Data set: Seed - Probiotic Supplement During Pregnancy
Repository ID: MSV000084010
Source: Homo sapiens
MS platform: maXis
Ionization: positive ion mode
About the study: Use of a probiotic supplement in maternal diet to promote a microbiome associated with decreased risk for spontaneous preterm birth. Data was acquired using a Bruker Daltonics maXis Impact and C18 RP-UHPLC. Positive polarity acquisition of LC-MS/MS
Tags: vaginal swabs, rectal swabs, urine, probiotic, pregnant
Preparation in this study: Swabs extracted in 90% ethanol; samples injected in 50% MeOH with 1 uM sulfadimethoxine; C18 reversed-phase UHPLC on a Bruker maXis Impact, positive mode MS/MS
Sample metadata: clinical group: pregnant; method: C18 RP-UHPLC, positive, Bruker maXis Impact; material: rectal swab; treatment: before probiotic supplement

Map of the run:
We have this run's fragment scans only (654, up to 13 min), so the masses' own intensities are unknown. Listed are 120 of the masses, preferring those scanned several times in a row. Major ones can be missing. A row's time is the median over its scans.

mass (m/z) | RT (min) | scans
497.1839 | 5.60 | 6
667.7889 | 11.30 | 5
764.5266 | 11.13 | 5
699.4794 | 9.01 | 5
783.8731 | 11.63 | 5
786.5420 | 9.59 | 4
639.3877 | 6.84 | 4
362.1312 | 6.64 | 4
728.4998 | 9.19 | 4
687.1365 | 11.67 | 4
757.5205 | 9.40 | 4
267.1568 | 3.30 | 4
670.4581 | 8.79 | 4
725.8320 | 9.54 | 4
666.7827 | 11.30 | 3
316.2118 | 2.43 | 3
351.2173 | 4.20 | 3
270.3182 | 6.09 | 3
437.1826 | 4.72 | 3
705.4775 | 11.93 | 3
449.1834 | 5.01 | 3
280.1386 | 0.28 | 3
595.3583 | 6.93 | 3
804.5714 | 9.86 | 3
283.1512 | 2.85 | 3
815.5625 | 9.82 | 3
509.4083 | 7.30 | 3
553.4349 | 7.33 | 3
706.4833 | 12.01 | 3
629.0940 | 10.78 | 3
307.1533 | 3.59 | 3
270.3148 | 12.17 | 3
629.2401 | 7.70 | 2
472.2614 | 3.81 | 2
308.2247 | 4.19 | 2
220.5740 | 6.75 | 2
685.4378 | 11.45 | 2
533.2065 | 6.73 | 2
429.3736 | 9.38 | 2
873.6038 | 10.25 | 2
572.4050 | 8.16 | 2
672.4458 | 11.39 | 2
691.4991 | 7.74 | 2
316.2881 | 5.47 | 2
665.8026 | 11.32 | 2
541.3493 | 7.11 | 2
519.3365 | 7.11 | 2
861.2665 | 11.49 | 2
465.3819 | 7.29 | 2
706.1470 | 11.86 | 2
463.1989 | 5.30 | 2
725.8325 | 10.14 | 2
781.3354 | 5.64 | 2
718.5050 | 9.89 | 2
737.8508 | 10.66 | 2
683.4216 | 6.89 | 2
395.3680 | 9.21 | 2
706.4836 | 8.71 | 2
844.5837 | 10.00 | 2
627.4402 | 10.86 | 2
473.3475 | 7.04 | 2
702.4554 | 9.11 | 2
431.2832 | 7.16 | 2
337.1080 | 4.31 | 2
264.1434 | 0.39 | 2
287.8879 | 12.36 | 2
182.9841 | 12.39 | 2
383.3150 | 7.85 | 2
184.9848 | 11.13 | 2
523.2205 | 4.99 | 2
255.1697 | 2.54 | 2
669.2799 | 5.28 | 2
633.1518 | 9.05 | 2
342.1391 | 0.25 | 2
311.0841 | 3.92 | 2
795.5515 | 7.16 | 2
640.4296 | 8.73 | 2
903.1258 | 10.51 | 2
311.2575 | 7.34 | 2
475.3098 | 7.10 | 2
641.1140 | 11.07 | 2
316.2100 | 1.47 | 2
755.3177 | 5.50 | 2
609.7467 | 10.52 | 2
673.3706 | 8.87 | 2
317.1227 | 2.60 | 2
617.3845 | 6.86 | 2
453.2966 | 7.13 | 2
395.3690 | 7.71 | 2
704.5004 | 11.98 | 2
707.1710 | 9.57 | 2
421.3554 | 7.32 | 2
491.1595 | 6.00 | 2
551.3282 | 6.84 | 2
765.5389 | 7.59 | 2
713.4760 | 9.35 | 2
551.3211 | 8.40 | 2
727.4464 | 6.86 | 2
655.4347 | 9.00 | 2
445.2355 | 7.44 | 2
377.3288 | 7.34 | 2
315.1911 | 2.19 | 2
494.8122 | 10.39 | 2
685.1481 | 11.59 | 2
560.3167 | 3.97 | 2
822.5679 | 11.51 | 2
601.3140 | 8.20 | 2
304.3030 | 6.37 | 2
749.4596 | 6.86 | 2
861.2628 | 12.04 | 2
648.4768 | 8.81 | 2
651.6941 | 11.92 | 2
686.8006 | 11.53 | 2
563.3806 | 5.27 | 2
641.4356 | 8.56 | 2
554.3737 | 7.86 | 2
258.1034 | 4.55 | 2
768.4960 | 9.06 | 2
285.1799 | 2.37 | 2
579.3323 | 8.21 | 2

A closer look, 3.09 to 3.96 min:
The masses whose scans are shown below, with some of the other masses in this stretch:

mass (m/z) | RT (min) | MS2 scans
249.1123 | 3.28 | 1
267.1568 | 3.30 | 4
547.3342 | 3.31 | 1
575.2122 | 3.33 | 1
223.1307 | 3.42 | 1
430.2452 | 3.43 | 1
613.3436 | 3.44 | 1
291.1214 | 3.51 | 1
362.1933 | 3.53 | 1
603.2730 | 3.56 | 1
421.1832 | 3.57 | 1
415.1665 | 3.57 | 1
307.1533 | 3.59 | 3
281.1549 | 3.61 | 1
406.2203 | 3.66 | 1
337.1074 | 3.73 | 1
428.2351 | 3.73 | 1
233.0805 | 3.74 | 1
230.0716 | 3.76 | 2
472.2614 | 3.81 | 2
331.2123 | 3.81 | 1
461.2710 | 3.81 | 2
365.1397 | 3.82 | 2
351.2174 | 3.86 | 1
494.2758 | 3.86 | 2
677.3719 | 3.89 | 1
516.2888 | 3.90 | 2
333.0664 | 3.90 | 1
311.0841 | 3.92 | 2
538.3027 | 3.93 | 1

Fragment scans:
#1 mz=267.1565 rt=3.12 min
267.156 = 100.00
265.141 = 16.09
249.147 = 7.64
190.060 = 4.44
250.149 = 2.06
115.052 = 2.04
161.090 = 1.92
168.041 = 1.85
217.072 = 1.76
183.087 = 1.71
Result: Mass differences fit H2O to 249.147. Formula candidates: C15H23O4+ 0.63; C10H23N2O6+ 0.13; C13H24NaO4+ 0.13. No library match.

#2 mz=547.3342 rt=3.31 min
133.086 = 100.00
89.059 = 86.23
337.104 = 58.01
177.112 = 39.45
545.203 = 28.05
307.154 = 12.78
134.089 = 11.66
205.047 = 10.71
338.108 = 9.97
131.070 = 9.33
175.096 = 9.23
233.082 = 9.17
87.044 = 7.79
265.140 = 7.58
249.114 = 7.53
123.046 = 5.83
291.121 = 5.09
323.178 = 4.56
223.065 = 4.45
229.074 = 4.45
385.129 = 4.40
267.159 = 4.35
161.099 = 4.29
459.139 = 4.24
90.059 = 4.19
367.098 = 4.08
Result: Likely dodecaethylene glycol, OCCOCCOCCOCCOCCOCCOCCOCCOCCOCCOCCOCCO (C24H50O13, [M+H]+). Likely class: Organooxygen compounds. A better scan would help confirm this.
Possible structures for C24H50O13 [M+H]+ (probability):
  dodecaethylene glycol, OCCOCCOCCOCCOCCOCCOCCOCCOCCOCCOCCOCCO (77%)
  OCCOCCOCCOCCOCCOCCCCOCCOCCOCCOCCOCCOO (4%)
  something else (19%)
Peaks:
  m/z 291.121 C16H19O5+
  m/z 267.159 C15H23O4+
  m/z 249.114 C14H17O4+
  m/z 233.082 C13H13O4+
  m/z 229.074 C10H13O6+
  m/z 177.112 C8H17O4+ (*CCOCCOCCOCCO)
  m/z 175.096 C8H15O4+
  m/z 133.086 C6H13O3+ (*CCOCCOCCO)
  m/z 131.070 C6H11O3+
  m/z 123.046 C7H7O2+
  m/z 89.059 C4H9O2+ (*CCOCCO)
  m/z 87.044 C4H7O2+

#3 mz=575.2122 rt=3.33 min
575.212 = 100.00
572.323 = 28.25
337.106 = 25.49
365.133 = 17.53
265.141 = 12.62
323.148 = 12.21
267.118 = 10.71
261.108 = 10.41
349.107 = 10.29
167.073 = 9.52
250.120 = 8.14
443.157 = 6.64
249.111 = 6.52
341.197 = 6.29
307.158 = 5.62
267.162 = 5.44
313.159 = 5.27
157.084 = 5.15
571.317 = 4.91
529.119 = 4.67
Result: Best ion formula, uncertain: C27H36NaO12+. A better scan would help confirm this.
Peaks:
  m/z 575.212 C27H36NaO12+ (precursor)
  m/z 365.133 C20H22NaO5+
  m/z 349.107 C19H18NaO5+
  m/z 337.106 C18H18NaO5+
  m/z 307.158 C17H23O5+
  m/z 267.162 C15H23O4+
  m/z 261.108 C13H18NaO4+
  m/z 167.073 C9H11O3+
  m/z 157.084 C6H14NaO3+

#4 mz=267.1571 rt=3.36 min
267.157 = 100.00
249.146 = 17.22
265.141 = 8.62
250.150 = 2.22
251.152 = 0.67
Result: [M+Na]+ of C13H24O4; a weak lead is Brassylic acid, O=C(O)CCCCCCCCCCCC(=O)O or something close to it.
Possible structures for C13H24O4 [M+Na]+ (probability):
  Brassylic acid, O=C(O)CCCCCCCCCCCC(=O)O (41%)
  7-Megastigmene-3,5,6,9-tetraol, CC(O)C=CC1(O)C(C)(C)CC(O)CC1(C)O (3%)
  something else (56%)
Peaks:
  m/z 267.157 C13H24NaO4+ (precursor)
  m/z 249.146 C13H22NaO3+ loss of H2O

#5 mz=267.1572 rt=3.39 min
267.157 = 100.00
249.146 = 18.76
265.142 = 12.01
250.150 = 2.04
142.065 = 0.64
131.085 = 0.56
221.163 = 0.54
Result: [M+Na]+ of C13H24O4; a weak lead is Brassylic acid, O=C(O)CCCCCCCCCCCC(=O)O or something close to it.
Possible structures for C13H24O4 [M+Na]+ (probability):
  Brassylic acid, O=C(O)CCCCCCCCCCCC(=O)O (41%)
  7-Megastigmene-3,5,6,9-tetraol, CC(O)C=CC1(O)C(C)(C)CC(O)CC1(C)O (3%)
  something else (56%)
Peaks:
  m/z 267.157 C13H24NaO4+ (precursor)
  m/z 249.146 C13H22NaO3+ loss of H2O

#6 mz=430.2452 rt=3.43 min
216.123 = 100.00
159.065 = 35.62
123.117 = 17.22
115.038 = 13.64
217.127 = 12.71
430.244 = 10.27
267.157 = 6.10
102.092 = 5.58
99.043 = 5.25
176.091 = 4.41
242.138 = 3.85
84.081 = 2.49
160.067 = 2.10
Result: Likely COC(=O)CCC(=O)OCCN1C(C)(C)CC(OC(=O)CCC(=O)OC)CC1(C)C (C21H35NO8, [M+H]+). Likely class: Carboxylic acids and derivatives.
Possible structures for C21H35NO8 [M+H]+ (probability):
  COC(=O)CCC(=O)OCCN1C(C)(C)CC(OC(=O)CCC(=O)OC)CC1(C)C (78%)
  something else (22%)
Peaks:
  m/z 430.244 C21H36NO8+ (precursor)
  m/z 267.157 C15H23O4+
  m/z 216.123 C10H18NO4+
  m/z 176.091 C7H14NO4+
  m/z 159.065 C7H11O4+ (*CCOC(=O)CCC(=O)OC)
  m/z 123.117 C9H15+
  m/z 115.038 C5H7O3+ (*C(=O)CCC(=O)OC)
  m/z 102.092 C5H12NO+
  m/z 99.043 C5H7O2+

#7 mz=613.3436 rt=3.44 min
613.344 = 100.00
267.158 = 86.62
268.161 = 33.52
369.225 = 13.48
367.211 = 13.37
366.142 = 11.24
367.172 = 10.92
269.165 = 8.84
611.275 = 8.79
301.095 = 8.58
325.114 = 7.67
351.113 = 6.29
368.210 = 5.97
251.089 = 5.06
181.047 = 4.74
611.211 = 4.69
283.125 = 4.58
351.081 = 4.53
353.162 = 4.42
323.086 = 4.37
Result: Ion formula C26H54NaO14+; adduct and structure open. Another ion of the same compound would help confirm this.

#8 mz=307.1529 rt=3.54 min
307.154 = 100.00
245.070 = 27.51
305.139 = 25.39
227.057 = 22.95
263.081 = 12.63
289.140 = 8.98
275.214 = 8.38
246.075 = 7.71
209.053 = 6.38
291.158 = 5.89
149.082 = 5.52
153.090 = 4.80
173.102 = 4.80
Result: Best ion formula, uncertain: C15H24NaO5+. A better scan would help confirm this.

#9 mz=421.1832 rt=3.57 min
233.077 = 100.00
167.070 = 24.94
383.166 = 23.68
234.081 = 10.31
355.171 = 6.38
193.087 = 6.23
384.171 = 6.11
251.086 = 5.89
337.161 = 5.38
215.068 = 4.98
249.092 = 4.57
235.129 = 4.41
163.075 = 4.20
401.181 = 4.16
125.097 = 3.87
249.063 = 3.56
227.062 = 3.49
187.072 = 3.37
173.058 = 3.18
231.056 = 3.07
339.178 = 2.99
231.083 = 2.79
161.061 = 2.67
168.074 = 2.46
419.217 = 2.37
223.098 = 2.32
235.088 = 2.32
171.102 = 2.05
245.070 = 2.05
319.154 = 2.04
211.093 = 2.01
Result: No confident formula. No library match.

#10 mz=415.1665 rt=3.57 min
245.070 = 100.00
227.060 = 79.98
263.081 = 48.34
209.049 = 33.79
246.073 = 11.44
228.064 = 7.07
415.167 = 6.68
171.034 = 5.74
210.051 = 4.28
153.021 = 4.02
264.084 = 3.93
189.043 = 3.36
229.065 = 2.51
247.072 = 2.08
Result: Reads as calcium adduct ion (CaC18H31O8+). A better scan would help confirm this.

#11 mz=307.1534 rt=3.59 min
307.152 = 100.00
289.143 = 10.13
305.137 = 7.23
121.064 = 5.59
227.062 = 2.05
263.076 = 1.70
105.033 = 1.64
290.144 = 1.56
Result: C15H24NaO5+; most likely C15H24O5 as [M+Na]+. No structure assigned.
Peaks:
  m/z 307.152 C15H24NaO5+ (precursor)
  m/z 289.143 C15H22NaO4+ loss of H2O
  m/z 105.033 C7H5O+

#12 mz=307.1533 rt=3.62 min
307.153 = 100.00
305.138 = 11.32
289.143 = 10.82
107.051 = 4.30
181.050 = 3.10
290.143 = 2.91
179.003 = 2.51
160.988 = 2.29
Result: Best ion formula, uncertain: C15H24NaO5+. A better scan would help confirm this.

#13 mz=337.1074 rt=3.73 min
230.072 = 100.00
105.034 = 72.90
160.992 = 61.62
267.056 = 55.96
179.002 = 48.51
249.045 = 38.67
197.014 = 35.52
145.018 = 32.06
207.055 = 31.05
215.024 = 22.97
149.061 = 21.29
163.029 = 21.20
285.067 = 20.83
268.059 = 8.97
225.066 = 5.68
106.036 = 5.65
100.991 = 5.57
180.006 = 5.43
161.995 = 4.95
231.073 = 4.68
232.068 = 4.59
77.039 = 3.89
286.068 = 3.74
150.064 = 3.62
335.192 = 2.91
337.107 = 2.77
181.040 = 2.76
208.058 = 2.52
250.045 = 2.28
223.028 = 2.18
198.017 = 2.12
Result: Formula candidates: C12H21N2O7S+ 0.10; C15H18ClN4O3+ 0.09. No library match.

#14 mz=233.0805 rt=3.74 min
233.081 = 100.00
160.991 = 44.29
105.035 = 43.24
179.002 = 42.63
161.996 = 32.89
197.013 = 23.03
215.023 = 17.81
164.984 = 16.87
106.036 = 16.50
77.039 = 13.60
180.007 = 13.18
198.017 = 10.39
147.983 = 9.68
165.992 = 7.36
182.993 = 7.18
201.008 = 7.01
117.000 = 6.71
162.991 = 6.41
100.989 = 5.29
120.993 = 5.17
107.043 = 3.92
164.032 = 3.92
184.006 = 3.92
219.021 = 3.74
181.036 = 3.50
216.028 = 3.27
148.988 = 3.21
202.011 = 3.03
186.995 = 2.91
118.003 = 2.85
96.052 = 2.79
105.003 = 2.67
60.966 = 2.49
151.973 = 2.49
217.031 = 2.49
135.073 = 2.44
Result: Ion formula C11H14NaO4+; adduct and structure open. Some main peaks are unassigned, so the spectrum may be mixed.

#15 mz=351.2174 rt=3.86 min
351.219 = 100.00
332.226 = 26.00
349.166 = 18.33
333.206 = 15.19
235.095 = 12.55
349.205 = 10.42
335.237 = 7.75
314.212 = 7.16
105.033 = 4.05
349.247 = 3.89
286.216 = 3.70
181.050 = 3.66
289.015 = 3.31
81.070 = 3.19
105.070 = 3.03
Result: Best ion formula, uncertain: C18H32NaO5+. A better scan would help confirm this.

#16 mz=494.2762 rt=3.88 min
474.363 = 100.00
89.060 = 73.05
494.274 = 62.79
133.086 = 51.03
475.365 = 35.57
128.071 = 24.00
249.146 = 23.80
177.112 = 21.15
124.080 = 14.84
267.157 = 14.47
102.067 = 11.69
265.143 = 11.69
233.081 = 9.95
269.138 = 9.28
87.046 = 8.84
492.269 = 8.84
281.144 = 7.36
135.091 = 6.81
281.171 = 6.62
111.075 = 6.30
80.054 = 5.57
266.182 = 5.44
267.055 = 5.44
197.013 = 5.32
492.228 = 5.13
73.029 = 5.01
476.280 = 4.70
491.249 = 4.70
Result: Fragments with one fitting formula: 89.060 C4H9O2+, 73.029 C3H5O2+. Possible markers: 89.060 (polyethylene glycol unit). No confident formula. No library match.

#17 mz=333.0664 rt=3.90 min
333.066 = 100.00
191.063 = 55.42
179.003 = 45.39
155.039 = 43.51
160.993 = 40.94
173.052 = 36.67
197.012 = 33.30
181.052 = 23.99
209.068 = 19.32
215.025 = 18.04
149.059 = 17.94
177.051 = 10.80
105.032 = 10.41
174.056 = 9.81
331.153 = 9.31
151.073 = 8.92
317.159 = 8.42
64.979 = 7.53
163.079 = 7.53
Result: [M+Na]+ of C12H14N4O4S; a weak lead is Sulfadimethoxine, COc1cc(NS(=O)(=O)c2ccc(N)cc2)nc(OC)n1 or something close to it. Another ion of the same compound would help confirm this.
Peaks:
  m/z 333.066 C12H14N4NaO4S+ (precursor)
  m/z 173.052 C4H10N2NaO4+
  m/z 105.032 C5H6NaO+

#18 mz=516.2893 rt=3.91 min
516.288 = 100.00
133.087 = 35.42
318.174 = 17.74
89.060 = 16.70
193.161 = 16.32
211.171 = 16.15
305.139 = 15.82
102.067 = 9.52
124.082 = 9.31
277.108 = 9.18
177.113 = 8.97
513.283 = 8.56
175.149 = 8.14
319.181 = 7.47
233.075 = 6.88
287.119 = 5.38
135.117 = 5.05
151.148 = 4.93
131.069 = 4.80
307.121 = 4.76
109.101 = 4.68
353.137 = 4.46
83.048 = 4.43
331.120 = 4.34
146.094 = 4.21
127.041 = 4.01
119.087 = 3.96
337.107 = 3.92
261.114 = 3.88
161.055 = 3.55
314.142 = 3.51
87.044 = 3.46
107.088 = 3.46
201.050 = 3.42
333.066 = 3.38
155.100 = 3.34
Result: Fragments with one fitting formula: 89.060 C4H9O2+, 87.044 C4H7O2+. Possible markers: 89.060 (polyethylene glycol unit). No confident formula. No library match.

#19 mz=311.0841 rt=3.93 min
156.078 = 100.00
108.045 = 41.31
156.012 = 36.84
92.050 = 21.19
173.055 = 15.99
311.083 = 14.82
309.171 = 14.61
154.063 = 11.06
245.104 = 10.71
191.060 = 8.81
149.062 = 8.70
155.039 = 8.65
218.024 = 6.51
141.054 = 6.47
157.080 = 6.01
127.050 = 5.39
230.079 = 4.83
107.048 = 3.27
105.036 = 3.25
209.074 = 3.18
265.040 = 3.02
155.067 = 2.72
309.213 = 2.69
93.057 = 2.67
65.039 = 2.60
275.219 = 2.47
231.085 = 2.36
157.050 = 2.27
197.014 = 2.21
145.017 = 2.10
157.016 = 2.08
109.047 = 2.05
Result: Appears at about the same time as scan 17, and the two masses fit one molecule, C12H14N4O4S, as [M+Na]+ there and [M+H]+ here. [M+H]+ of C12H14N4O4S; a weak lead is Sulfadimethoxine, COc1cc(NS(=O)(=O)c2ccc(N)cc2)nc(OC)n1 or something close to it. A better scan would help confirm this.
Possible structures for C12H14N4O4S [M+H]+ (probability):
  Sulfadimethoxine, COc1cc(NS(=O)(=O)c2ccc(N)cc2)nc(OC)n1 (40%)
  Sulfadoxine, COc1ncnc(NS(=O)(=O)c2ccc(N)cc2)c1OC (10%)
  sulphamoprine, COc1cc(OC)nc(NS(=O)(=O)c2ccc(N)cc2)n1 (9%)
  something else (41%)
Peaks:
  m/z 311.083 C12H15N4O4S+ (precursor)
  m/z 245.104 C12H13N4O2+ loss of H2O2S
  m/z 218.024 C6H8N3O4S+ loss of C6H7N
  m/z 191.060 C5H11N4O2S+
  m/z 173.055 C6H9N2O4+
  m/z 156.078 C6H10N3O2+
  m/z 156.012 C6H6NO2S+
  m/z 127.050 C5H7N2O2+
  m/z 108.045 C6H6NO+
  m/z 92.050 C6H6N+

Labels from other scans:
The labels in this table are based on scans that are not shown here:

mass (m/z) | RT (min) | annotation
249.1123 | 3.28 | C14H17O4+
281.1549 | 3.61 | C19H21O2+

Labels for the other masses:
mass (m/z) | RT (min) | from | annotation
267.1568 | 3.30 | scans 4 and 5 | tentatively Brassylic acid or an isomer, C13H24O4 [M+Na]+, usually a lab contaminant
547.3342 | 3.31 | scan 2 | likely dodecaethylene glycol, C24H50O13 [M+H]+, usually a lab contaminant
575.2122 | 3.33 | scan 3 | tentatively C27H36NaO12+
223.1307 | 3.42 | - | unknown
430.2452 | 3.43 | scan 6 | likely COC(=O)CCC(=O)OCCN1C(C)(C)CC(OC(=O)CCC(=O)OC)CC1(C)C, C21H35NO8 [M+H]+, usually a lab contaminant
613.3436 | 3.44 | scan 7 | probably C26H54NaO14+
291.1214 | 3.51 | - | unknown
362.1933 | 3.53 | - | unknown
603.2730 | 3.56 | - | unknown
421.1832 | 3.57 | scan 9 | unknown
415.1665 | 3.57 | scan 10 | probably a calcium adduct ion
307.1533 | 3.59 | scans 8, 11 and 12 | probably C15H24O5 [M+Na]+
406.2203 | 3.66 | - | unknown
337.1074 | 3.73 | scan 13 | unknown
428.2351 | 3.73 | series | likely a PEG-type polymer or detergent, in a series with steps of C2H4O
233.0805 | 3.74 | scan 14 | probably C11H14NaO4+ (the spectrum may be mixed)
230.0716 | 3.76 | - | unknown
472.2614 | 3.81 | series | likely a PEG-type polymer or detergent, in a series with steps of C2H4O
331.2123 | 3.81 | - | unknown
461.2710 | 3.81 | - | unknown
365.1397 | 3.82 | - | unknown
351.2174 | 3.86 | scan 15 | tentatively C18H32NaO5+
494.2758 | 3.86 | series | likely a PEG-type polymer or detergent, in a series with steps of C2H4O
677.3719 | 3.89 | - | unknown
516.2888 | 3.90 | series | likely a PEG-type polymer or detergent, in a series with steps of C2H4O
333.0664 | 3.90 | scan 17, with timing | probably [M+Na]+ of the molecule that gives 311.0841 (tentatively Sulfadimethoxine or an isomer), often an added standard
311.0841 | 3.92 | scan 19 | tentatively Sulfadimethoxine or an isomer, C12H14N4O4S [M+H]+, often an added standard
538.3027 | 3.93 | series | likely a PEG-type polymer or detergent, in a series with steps of C2H4O

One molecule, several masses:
- At 3.92 min, 2 masses probably come from one molecule, tentatively Sulfadimethoxine or an isomer (C12H14N4O4S), often an added standard: 311.0841 [M+H]+ and 333.0664 [M+Na]+.